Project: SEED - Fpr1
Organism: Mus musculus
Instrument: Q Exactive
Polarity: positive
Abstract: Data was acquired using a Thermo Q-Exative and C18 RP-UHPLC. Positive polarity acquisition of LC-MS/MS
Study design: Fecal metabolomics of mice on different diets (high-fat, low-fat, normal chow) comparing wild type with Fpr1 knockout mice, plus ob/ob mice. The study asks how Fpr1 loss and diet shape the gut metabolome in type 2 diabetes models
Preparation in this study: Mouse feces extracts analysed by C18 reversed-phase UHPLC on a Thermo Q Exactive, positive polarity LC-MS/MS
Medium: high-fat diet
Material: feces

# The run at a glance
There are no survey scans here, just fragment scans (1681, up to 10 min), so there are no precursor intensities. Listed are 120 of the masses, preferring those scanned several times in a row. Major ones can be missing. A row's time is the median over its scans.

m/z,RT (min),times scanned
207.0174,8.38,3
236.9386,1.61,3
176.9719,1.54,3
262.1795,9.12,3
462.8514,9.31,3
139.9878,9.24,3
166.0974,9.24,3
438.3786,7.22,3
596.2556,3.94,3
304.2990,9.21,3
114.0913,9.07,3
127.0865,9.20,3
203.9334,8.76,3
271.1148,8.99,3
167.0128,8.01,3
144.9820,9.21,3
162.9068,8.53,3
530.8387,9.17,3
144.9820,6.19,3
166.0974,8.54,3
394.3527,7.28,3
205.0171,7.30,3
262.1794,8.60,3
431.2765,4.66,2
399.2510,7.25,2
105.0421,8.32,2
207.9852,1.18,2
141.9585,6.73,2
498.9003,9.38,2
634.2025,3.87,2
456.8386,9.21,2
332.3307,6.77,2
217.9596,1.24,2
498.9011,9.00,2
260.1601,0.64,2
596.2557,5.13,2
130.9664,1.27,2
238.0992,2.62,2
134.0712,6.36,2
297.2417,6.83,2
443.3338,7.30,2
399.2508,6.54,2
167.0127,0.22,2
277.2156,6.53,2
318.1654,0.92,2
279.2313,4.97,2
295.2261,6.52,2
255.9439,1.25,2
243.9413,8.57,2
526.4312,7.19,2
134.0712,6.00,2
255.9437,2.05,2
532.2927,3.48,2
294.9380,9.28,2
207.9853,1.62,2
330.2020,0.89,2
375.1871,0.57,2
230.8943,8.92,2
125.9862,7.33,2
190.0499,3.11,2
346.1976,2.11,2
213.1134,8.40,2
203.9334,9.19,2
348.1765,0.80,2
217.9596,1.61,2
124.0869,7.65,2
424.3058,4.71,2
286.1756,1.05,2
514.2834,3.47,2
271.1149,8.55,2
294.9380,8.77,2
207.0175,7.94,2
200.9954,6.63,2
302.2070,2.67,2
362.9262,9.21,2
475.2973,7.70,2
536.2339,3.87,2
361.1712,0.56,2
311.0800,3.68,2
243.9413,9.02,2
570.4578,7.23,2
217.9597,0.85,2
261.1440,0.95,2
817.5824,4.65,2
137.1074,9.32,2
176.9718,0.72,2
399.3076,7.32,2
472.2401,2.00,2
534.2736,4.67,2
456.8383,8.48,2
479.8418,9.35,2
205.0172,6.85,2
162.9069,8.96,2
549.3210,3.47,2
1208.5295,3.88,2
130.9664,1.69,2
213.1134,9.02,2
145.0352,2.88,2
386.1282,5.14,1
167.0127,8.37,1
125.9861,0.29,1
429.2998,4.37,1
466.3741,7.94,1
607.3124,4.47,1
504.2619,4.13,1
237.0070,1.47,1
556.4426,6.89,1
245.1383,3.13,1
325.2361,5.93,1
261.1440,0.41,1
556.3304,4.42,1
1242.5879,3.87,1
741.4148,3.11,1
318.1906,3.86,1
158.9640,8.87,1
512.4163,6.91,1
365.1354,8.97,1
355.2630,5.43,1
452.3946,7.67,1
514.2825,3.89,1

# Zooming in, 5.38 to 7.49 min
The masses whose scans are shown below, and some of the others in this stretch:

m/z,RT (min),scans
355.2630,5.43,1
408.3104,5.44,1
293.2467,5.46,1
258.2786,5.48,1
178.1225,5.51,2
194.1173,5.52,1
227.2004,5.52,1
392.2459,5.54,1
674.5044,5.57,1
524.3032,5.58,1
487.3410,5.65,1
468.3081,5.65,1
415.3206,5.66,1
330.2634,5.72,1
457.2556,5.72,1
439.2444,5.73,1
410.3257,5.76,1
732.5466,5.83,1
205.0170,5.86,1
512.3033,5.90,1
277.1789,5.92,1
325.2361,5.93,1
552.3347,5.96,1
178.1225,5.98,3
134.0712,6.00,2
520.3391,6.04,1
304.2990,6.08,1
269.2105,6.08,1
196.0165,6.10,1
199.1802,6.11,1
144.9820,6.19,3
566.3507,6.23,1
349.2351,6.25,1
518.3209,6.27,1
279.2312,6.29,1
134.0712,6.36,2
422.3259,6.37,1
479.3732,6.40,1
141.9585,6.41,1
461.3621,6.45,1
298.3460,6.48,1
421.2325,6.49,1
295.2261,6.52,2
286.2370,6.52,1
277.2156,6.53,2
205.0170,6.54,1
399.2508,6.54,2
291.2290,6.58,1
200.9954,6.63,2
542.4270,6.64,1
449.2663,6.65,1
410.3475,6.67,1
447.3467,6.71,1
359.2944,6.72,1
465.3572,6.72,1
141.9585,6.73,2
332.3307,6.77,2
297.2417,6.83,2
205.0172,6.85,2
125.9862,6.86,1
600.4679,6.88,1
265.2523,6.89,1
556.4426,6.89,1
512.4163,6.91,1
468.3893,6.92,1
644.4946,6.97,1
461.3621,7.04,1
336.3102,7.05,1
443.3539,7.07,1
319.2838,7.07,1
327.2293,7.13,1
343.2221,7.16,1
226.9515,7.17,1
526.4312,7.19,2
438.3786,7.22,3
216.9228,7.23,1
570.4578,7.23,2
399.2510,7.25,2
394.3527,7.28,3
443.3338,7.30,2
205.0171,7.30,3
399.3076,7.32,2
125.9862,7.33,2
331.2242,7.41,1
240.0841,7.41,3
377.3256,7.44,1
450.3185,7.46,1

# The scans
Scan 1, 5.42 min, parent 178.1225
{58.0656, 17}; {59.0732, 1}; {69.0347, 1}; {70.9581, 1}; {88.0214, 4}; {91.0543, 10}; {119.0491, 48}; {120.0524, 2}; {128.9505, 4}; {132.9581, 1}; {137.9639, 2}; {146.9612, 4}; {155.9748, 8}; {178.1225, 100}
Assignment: Fragments: 119.0491 C8H7O+, 91.0543 C7H7+, 58.0656 C3H8N+. Composition C11H16NO+; not identified further. Estimated probability 1.00.
Possible structures for C11H16NO [M]+ (probability): (3-formylphenyl)methyl-trimethylazanium, C[N+](C)(C)Cc1cccc(C=O)c1: 34% | (2-formylphenyl)methyl-trimethylazanium, C[N+](C)(C)Cc1ccccc1C=O: 27% | trimethyl(phenacyl)azanium, C[N+](C)(C)CC(=O)c1ccccc1: 16% | (4-formylphenyl)methyl-trimethylazanium, C[N+](C)(C)Cc1ccc(C=O)cc1: 4% | not listed: 19%

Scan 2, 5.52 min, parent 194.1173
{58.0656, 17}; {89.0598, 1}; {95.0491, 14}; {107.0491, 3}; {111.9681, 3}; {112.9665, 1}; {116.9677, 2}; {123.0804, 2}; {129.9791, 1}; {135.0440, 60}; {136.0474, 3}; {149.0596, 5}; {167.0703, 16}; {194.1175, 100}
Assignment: Fragments: 149.0596 C9H9O2+, 135.0440 C8H7O2+, 107.0491 C7H7O+, 95.0491 C6H7O+, 58.0656 C3H8N+. Composition C11H16NO2+; not identified further. Estimated probability 0.97.

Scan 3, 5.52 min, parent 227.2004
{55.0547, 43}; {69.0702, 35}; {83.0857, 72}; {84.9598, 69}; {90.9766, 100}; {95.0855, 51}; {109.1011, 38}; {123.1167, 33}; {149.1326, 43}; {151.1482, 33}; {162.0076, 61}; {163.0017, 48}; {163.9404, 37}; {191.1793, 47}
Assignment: Assigned product ions: 191.1793 C14H23+, 149.1326 C11H17+, 109.1011 C8H13+, 95.0855 C7H11+, 83.0857 C6H11+, 55.0547 C4H7+. Ion C14H27O2+, likely [M+H]+ of C14H26O2; structure open. Estimated probability 0.96.

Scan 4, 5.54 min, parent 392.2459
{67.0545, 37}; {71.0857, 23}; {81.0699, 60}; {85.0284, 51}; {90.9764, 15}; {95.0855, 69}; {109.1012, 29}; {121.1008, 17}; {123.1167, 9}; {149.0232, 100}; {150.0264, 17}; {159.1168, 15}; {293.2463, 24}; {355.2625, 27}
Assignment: Ion C19H38NO5S+, likely [M+NH4]+ of C19H34O5S; structure open. This scan alone may not settle the call. Estimated probability 0.71.

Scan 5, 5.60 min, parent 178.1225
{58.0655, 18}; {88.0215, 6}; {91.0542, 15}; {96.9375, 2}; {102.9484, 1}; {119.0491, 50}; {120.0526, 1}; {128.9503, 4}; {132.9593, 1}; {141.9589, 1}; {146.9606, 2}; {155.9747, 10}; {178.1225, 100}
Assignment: Fragment formulas: 119.0491 C8H7O+, 91.0542 C7H7+, 58.0655 C3H8N+. Composition C11H16NO+; not identified further. Estimated probability 1.00.
Possible structures for C11H16NO [M]+ (probability): trimethyl(phenacyl)azanium, C[N+](C)(C)CC(=O)c1ccccc1: 23% | (3-formylphenyl)methyl-trimethylazanium, C[N+](C)(C)Cc1cccc(C=O)c1: 18% | (2-formylphenyl)methyl-trimethylazanium, C[N+](C)(C)Cc1ccccc1C=O: 17% | (4-formylphenyl)methyl-trimethylazanium, C[N+](C)(C)Cc1ccc(C=O)cc1: 4% | not listed: 38%

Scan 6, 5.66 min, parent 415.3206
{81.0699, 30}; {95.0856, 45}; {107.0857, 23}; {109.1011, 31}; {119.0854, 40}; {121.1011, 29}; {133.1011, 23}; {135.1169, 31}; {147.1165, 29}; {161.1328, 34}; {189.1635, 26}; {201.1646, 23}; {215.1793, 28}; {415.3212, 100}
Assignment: Fragment formulas: 161.1328 C12H17+, 135.1169 C10H15+, 119.0854 C9H11+, 109.1011 C8H13+, 95.0856 C7H11+, 81.0699 C6H9+. Composition C27H43O3+; not identified further. Estimated probability 1.00.

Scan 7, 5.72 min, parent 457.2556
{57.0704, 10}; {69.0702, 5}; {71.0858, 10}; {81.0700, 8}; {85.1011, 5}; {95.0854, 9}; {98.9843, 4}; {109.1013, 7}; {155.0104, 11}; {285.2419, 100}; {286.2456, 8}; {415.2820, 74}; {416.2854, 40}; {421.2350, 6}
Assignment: Ion formula probably C25H38NaO6+. The call may need more than this one scan.

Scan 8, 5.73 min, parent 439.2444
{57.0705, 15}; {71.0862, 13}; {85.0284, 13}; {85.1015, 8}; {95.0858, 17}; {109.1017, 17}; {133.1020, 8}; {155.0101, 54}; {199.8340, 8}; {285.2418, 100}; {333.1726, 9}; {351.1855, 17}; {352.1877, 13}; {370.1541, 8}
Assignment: Small ions: 109.1017 C8H13+, 95.0858 C7H11+, 85.1015 C6H13+, 85.0284 C4H5O2+.

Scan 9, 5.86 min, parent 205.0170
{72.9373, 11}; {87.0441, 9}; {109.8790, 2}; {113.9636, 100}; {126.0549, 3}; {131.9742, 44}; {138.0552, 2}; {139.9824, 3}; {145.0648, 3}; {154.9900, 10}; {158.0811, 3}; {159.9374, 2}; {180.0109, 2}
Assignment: Likely inorganic or metal-containing ion. Estimated probability 0.80.

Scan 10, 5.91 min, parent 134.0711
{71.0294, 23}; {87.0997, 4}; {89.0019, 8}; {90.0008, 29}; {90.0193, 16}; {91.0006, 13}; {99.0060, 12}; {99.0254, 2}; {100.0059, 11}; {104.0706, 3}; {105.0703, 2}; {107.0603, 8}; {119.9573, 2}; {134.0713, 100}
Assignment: Ion formula probably C7H8N3+. The call may need more than this one scan.

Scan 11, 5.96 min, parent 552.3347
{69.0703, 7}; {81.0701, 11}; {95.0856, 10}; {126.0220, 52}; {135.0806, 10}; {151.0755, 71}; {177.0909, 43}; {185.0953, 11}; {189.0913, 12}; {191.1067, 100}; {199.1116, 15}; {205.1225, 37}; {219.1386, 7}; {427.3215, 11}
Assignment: Ranked ion formulas (unconfirmed): C30H50NO6S+, score 0.46. Small ions: 135.0806 C9H11O+, 95.0856 C7H11+, 81.0701 C6H9+, 69.0703 C5H9+.

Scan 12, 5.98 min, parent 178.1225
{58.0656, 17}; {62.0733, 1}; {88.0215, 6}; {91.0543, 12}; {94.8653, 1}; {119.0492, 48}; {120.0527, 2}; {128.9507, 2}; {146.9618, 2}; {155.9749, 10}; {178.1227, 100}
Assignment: Assigned ions: 119.0492 C8H7O+, 91.0543 C7H7+, 58.0656 C3H8N+. Composition C11H16NO+; not identified further. Estimated probability 1.00.
Possible structures for C11H16NO [M]+ (probability): (3-formylphenyl)methyl-trimethylazanium, C[N+](C)(C)Cc1cccc(C=O)c1: 34% | (2-formylphenyl)methyl-trimethylazanium, C[N+](C)(C)Cc1ccccc1C=O: 27% | trimethyl(phenacyl)azanium, C[N+](C)(C)CC(=O)c1ccccc1: 16% | (4-formylphenyl)methyl-trimethylazanium, C[N+](C)(C)Cc1ccc(C=O)cc1: 4% | not listed: 19%

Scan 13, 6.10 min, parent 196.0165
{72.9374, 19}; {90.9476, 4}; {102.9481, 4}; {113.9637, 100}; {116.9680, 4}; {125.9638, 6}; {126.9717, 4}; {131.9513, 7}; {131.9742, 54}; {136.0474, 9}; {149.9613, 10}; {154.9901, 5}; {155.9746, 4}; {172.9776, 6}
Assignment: Likely inorganic or metal-containing ion. Estimated probability 0.80.

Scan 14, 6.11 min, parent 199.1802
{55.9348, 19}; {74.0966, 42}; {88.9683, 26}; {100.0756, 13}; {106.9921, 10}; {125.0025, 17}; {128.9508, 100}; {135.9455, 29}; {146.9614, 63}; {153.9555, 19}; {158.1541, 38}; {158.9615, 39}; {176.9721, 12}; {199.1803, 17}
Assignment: Likely inorganic or metal-containing ion. This scan alone may not settle the call. Estimated probability 0.78.

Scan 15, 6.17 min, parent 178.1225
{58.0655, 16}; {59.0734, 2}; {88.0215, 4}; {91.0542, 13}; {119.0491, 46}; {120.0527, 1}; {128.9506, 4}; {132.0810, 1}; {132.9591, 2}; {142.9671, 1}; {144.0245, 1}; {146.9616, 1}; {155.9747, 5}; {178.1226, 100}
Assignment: Peaks explained: 119.0491 C8H7O+, 91.0542 C7H7+, 58.0655 C3H8N+. Composition C11H16NO+; not identified further. Estimated probability 1.00.
Possible structures for C11H16NO [M]+ (probability): (3-formylphenyl)methyl-trimethylazanium, C[N+](C)(C)Cc1cccc(C=O)c1: 34% | (2-formylphenyl)methyl-trimethylazanium, C[N+](C)(C)Cc1ccccc1C=O: 27% | trimethyl(phenacyl)azanium, C[N+](C)(C)CC(=O)c1ccccc1: 16% | (4-formylphenyl)methyl-trimethylazanium, C[N+](C)(C)Cc1ccc(C=O)cc1: 4% | not listed: 19%

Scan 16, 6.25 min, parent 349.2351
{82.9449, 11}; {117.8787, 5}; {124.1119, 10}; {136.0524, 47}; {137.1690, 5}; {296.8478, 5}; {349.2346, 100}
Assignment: Ion C19H34NaO4+, likely [M+Na]+ of C19H34O4; structure open. This ion alone may not settle the call. Estimated probability 0.74.

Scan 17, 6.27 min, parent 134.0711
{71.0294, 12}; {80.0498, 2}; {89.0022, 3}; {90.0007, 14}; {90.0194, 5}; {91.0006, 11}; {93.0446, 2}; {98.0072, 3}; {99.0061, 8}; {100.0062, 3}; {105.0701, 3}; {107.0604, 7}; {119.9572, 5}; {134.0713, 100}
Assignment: Ion formula probably C7H8N3+. Possibly formed in the source.

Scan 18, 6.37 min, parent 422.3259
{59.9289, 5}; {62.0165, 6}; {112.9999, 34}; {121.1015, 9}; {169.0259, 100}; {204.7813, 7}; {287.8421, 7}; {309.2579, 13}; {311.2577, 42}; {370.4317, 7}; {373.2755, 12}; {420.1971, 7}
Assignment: Composition C25H44NO4+; not identified further. This scan alone may not settle the call. Some main peaks are unassigned, so the spectrum may be mixed.

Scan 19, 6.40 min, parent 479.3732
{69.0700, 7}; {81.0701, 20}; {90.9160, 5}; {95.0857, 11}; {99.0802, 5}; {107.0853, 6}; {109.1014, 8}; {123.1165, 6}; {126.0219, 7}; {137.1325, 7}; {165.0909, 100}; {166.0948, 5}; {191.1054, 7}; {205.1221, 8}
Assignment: Assigned product ions: 205.1221 C13H17O2+, 165.0909 C10H13O2+, 137.1325 C10H17+, 109.1014 C8H13+, 95.0857 C7H11+, 81.0701 C6H9+. [M+H]+ of C29H50O5; a weak lead is Cc1c(C)c2c(c(C)c1O)CCC(C)(CCCC(C)CCCC(C)(O)CCC(O)C(C)(C)O)O2 or something close to it. Estimated probability 0.50.
Possible structures for C29H50O5 [M+H]+ (probability): Cc1c(C)c2c(c(C)c1O)CCC(C)(CCCC(C)CCCC(C)(O)CCC(O)C(C)(C)O)O2: 11% | CCC(O)C(O)CCC(C)(O)CCCC(C)CCCC1(C)CCc2c(C)c(O)c(C)c(C)c2O1: 6% | Cc1c(C)c2c(c(C)c1O)CCC(C)(CCCC(CO)CCCC(CO)CCCC(C)CO)O2: 4% | not listed: 79%

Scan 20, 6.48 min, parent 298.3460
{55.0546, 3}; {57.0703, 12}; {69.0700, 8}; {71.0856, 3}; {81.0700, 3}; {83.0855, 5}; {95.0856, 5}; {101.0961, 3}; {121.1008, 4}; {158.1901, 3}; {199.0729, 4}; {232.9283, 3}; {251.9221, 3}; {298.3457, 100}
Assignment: Ion formula probably C20H44N+. This scan alone may not settle the call.

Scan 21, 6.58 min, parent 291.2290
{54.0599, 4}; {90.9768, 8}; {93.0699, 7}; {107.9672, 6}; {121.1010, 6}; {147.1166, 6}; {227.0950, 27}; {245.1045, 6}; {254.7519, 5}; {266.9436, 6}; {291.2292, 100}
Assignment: Composition C17H32NaO2+; not identified further. This ion alone may not settle the call.

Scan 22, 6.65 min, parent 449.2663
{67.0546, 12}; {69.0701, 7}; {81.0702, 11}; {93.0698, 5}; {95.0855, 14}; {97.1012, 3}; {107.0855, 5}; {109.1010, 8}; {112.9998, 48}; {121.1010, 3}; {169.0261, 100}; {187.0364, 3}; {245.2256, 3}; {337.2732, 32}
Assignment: Assigned product ions: 337.2732 C21H37O3+, 169.0261 C4H10O5P+, 112.9998 CH6O4P+, 95.0855 C7H11+, 81.0702 C6H9+, 67.0546 C5H7+. [M+H]+ of C22H41O7P; a weak lead is CCCCCC=CCC=CCCCCCCCC(=O)OCC(O)COP(=O)(O)OC or something close to it. Estimated probability 0.53.

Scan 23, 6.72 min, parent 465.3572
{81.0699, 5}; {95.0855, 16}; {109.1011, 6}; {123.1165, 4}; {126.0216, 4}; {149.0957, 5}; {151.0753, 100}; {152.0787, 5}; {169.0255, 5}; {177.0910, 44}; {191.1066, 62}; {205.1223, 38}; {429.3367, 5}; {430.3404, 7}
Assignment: Fragments: 205.1223 C13H17O2+, 191.1066 C12H15O2+, 177.0910 C11H13O2+, 151.0753 C9H11O2+, 109.1011 C8H13+, 95.0855 C7H11+. Ion C28H49O5+, likely [M+H]+ of C28H48O5; structure open. Estimated probability 0.88.
Possible structures for C28H48O5 [M+H]+ (probability): Cc1c(O)cc2c(c1C)OC(C)(CCCC(C)CCCC(C)(O)CCC(O)C(C)(C)O)CC2 (in silico): 13% | Cc1cc(O)c(C)c(CCC(C)(O)CCCC(C)CCCC(C)CCCC(C)C(=O)O)c1O (in silico): 3% | not listed: 84%

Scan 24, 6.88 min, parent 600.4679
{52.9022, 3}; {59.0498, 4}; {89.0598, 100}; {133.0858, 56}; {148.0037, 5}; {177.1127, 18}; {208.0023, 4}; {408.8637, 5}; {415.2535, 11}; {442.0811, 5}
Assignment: Assigned ions: 415.2535 C18H39O10+, 177.1127 C8H17O4+, 133.0858 C6H13O3+, 89.0598 C4H9O2+. [M+NH4]+ of C30H62O10; probably Polidocanol, CCCCCCCCCCCCOCCOCCOCCOCCOCCOCCOCCOCCOCCO or a near isomer. Estimated probability 0.84.

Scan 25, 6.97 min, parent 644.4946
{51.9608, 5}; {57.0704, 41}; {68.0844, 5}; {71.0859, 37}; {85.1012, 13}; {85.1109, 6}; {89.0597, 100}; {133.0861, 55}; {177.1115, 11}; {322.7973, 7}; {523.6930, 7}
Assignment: Peaks explained: 177.1115 C8H17O4+, 133.0861 C6H13O3+, 89.0597 C4H9O2+, 85.1012 C6H13+, 71.0859 C5H11+, 57.0704 C4H9+. [M+NH4]+ of C32H66O11; a weak lead is CCCCCCCCCCCCOCCOCCOCCOCCOCCOCCOCCOCCOCCOCCO or something close to it. Estimated probability 0.52.

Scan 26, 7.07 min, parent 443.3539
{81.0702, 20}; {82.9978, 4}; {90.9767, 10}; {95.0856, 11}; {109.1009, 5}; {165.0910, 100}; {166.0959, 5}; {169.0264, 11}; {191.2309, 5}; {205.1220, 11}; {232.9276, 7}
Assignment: Peaks explained: 165.0910 C10H13O2+, 81.0702 C6H9+. Ion C29H47O3+, likely [M+H]+ of C29H46O3; structure open. Estimated probability 0.71. Class: Prenol lipids.
Possible structures (probability): 13'-carboxy-alpha-tocopherol, Cc1c(C)c2c(c(C)c1O)CCC(C)(CCCC(C)CCCC(C)CCCC(C)C(=O)O)O2 as [M+H-H2O]+: 9% | CC(C)=CCCC(C)=CCCC(C)=CCCC(C)(O)CCc1c(C)c(C)c(O)c(O)c1C as [M+H]+: 6% | CC(C)=CCCC(C)=CCCC(C)=CCCC(C)(O)CCc1c(C)c(O)c(C)c(C)c1O as [M+H]+: 6% | CC(C)=CCCC(C)=CCCC(C)=CCCC(C)(O)CCc1c(C)c(C)c(C)c(O)c1O as [M+H]+: 5% | not listed: 74%

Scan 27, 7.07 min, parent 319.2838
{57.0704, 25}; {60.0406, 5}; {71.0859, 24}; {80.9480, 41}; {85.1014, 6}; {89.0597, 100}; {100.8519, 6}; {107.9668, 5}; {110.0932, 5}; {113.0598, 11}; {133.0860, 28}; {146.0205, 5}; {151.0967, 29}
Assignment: Assigned ions: 151.0967 C6H15O4+, 113.0598 C6H9O2+, 85.1014 C6H13+, 71.0859 C5H11+, 57.0704 C4H9+. [M+H]+ of C18H38O4; probably Triethylene Glycol Monododecyl Ether, CCCCCCCCCCCCOCCOCCOCCO or a near isomer. Estimated probability 0.74. Class: Organooxygen compounds.

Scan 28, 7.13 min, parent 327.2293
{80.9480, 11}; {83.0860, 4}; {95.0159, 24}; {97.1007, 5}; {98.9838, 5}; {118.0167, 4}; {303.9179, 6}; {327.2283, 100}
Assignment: Small ions: 97.1007 C7H13+, 83.0860 C6H11+.

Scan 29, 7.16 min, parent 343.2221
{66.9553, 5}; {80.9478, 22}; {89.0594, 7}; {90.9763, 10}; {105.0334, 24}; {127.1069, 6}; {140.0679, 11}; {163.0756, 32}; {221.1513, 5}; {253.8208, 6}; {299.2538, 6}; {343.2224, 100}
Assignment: Composition C17H31N2O5+; not identified further. This scan alone may not settle the call.

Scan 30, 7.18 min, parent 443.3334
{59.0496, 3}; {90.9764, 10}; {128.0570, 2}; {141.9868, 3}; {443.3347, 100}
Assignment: Composition C23H48NaO6+; not identified further. This ion alone may not settle the call.

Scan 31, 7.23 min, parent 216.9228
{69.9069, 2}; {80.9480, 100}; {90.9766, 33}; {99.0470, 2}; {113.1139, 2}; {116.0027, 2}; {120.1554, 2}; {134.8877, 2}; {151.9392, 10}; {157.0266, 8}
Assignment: Likely salt cluster ion: C2H2O4ClNa4+. Estimated probability 0.97.

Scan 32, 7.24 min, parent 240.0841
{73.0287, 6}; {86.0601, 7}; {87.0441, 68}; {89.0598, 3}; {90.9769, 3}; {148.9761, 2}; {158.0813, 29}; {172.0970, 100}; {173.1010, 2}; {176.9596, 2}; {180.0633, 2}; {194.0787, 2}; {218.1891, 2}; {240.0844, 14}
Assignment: Ion formula probably C9H15NNaO5+. This ion alone may not settle the call. Estimated probability 0.89.

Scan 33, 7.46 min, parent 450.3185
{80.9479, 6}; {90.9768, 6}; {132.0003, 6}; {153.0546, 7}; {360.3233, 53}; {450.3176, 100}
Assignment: Fragments: 360.3233 C22H43NNaO+, 153.0546 C8H9O3+. Ion formula probably C24H45NNaO5+. Estimated probability 0.64.

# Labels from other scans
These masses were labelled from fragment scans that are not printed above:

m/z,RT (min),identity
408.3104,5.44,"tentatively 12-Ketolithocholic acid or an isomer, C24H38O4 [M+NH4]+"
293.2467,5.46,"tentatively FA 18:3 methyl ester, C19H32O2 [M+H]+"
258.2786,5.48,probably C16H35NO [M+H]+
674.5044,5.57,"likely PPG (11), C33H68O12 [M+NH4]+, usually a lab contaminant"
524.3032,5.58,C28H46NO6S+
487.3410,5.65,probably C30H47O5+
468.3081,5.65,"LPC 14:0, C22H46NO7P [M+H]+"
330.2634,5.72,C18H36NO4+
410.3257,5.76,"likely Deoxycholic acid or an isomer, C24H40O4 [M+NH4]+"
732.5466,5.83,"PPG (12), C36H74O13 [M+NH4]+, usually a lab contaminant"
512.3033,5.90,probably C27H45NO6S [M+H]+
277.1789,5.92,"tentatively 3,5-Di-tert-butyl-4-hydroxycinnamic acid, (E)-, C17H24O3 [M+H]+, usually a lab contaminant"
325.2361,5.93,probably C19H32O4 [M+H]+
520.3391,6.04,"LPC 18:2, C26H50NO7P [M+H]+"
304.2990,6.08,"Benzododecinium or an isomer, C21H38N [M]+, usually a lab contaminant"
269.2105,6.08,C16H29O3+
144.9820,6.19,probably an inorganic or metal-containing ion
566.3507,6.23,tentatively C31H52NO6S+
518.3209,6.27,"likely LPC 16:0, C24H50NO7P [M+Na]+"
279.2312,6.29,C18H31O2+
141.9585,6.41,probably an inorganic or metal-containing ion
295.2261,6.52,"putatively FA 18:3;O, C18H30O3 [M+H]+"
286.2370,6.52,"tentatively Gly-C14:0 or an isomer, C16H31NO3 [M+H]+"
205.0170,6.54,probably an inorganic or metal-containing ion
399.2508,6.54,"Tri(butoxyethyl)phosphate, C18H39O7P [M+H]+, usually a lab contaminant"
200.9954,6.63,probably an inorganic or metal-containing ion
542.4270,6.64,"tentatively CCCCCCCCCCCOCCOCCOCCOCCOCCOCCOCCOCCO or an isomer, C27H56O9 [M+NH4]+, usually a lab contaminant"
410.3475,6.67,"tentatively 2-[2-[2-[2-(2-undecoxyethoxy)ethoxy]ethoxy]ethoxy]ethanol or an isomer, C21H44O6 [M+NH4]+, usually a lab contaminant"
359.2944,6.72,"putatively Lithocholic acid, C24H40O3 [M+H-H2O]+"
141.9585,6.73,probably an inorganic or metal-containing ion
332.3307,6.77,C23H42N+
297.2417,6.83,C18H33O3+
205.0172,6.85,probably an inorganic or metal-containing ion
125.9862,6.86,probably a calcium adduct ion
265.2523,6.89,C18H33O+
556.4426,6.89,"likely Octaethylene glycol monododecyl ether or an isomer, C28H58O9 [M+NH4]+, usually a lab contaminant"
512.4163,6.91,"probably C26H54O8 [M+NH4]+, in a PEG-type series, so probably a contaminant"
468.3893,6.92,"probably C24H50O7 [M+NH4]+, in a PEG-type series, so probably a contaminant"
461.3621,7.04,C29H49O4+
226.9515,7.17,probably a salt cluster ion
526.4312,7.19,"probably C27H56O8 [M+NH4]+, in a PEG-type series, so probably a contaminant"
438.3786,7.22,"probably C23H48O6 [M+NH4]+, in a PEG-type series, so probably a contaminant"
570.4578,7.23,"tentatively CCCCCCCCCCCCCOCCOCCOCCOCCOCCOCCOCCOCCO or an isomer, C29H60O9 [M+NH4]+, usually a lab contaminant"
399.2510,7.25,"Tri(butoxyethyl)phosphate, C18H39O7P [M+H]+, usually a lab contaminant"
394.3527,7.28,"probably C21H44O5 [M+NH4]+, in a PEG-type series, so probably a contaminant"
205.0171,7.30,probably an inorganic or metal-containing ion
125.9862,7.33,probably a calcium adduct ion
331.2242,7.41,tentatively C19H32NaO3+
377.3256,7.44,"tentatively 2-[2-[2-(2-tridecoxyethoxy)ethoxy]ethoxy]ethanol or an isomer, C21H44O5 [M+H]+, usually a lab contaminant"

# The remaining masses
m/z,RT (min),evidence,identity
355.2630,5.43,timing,probably [M+H-2H2O]+ of the molecule that gives 408.3104 (tentatively 12-Ketolithocholic acid or an isomer)
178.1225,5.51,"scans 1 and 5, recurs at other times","C11H16NO+ (perhaps background, or a peak's tail)"
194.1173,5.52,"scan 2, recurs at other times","C11H16NO2+ (perhaps background, or a peak's tail)"
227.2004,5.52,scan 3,probably C14H26O2 [M+H]+
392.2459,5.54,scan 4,probably C19H34O5S [M+NH4]+
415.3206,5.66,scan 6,C27H43O3+
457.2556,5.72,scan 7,tentatively C25H38NaO6+
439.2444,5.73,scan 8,unknown
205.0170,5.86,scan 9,probably an inorganic or metal-containing ion
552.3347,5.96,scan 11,unknown
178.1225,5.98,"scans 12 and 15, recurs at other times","C11H16NO+ (perhaps background, or a peak's tail)"
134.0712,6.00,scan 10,tentatively C7H8N3+
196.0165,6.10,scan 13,probably an inorganic or metal-containing ion
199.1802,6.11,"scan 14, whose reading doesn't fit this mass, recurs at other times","unknown (perhaps background, or a peak's tail)"
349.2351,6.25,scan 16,probably C19H34O4 [M+Na]+
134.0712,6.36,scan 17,tentatively C7H8N3+
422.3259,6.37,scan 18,probably C25H44NO4+ (the spectrum may be mixed)
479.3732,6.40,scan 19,"tentatively Cc1c(C)c2c(c(C)c1O)CCC(C)(CCCC(C)CCCC(C)(O)CCC(O)C(C)(C)O)O2 or an isomer, C29H50O5 [M+H]+"
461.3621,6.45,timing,probably [M+H-H2O]+ of the molecule that gives 479.3732 (C29H50O5)
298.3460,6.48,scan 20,tentatively C20H44N+
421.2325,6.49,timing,"probably [M+Na]+ of the molecule that gives 399.2508 (Tri(butoxyethyl)phosphate), usually a lab contaminant"
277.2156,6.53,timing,probably [M+H-H2O]+ of the molecule that gives 295.2261 (putatively FA 18:3;O)
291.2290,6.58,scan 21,probably C17H32NaO2+
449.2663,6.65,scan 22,"tentatively CCCCCC=CCC=CCCCCCCCC(=O)OCC(O)COP(=O)(O)OC or an isomer, C22H41O7P [M+H]+"
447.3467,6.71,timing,probably [M+H-H2O]+ of the molecule that gives 465.3572 (C28H48O5)
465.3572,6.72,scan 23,probably C28H48O5 [M+H]+
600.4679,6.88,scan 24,"likely Polidocanol or an isomer, C30H62O10 [M+NH4]+, usually a lab contaminant"
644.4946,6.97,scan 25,"tentatively CCCCCCCCCCCCOCCOCCOCCOCCOCCOCCOCCOCCOCCOCCO or an isomer, C32H66O11 [M+NH4]+, usually a lab contaminant"
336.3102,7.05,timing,"probably [M+NH4]+ of the molecule that gives 319.2838 (likely Triethylene Glycol Monododecyl Ether or an isomer), usually a lab contaminant"
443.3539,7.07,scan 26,probably C29H46O3 [M+H]+
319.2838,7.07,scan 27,"likely Triethylene Glycol Monododecyl Ether or an isomer, C18H38O4 [M+H]+, usually a lab contaminant"
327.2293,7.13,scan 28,unknown
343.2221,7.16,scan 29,probably C17H31N2O5+
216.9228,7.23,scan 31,probably a salt cluster ion
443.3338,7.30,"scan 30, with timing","probably [M+Na]+ of the molecule that gives 438.3786 (C23H48O6), in a PEG-type series, so probably a contaminant"
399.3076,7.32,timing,"probably [M+Na]+ of the molecule that gives 394.3527 (C21H44O5), in a PEG-type series, so probably a contaminant"
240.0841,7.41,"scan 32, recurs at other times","tentatively C9H15NNaO5+ (perhaps background, or a peak's tail)"
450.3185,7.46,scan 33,tentatively C24H45NNaO5+

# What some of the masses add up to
- At 5.44 min, 2 masses probably come from one molecule, tentatively 12-Ketolithocholic acid or an isomer (C24H38O4): 408.3104 [M+NH4]+ and 355.2630 [M+H-2H2O]+.
- At 6.40 min, 2 masses probably come from one molecule, tentatively Cc1c(C)c2c(c(C)c1O)CCC(C)(CCCC(C)CCCC(C)(O)CCC(O)C(C)(C)O)O2 or an isomer (C29H50O5): 479.3732 [M+H]+ and 461.3621 [M+H-H2O]+.
- At 6.52 min, 2 masses probably come from one molecule, putatively FA 18:3;O (C18H30O3): 295.2261 [M+H]+ and 277.2156 [M+H-H2O]+.
- At 6.54 min, 2 masses probably come from one molecule, Tri(butoxyethyl)phosphate (C18H39O7P), usually a lab contaminant: 399.2508 [M+H]+ and 421.2325 [M+Na]+.
- At 6.72 min, 2 masses probably come from one molecule, C28H48O5: 465.3572 [M+H]+ and 447.3467 [M+H-H2O]+.
- At 7.07 min, 2 masses probably come from one molecule, likely Triethylene Glycol Monododecyl Ether or an isomer (C18H38O4), usually a lab contaminant: 319.2838 [M+H]+ and 336.3102 [M+NH4]+.
- At 7.22 min, 2 masses probably come from one molecule, C23H48O6, in a PEG-type series, so probably a contaminant: 438.3786 [M+NH4]+ and 443.3338 [M+Na]+.
- At 7.28 min, 2 masses probably come from one molecule, C21H44O5, in a PEG-type series, so probably a contaminant: 394.3527 [M+NH4]+ and 399.3076 [M+Na]+.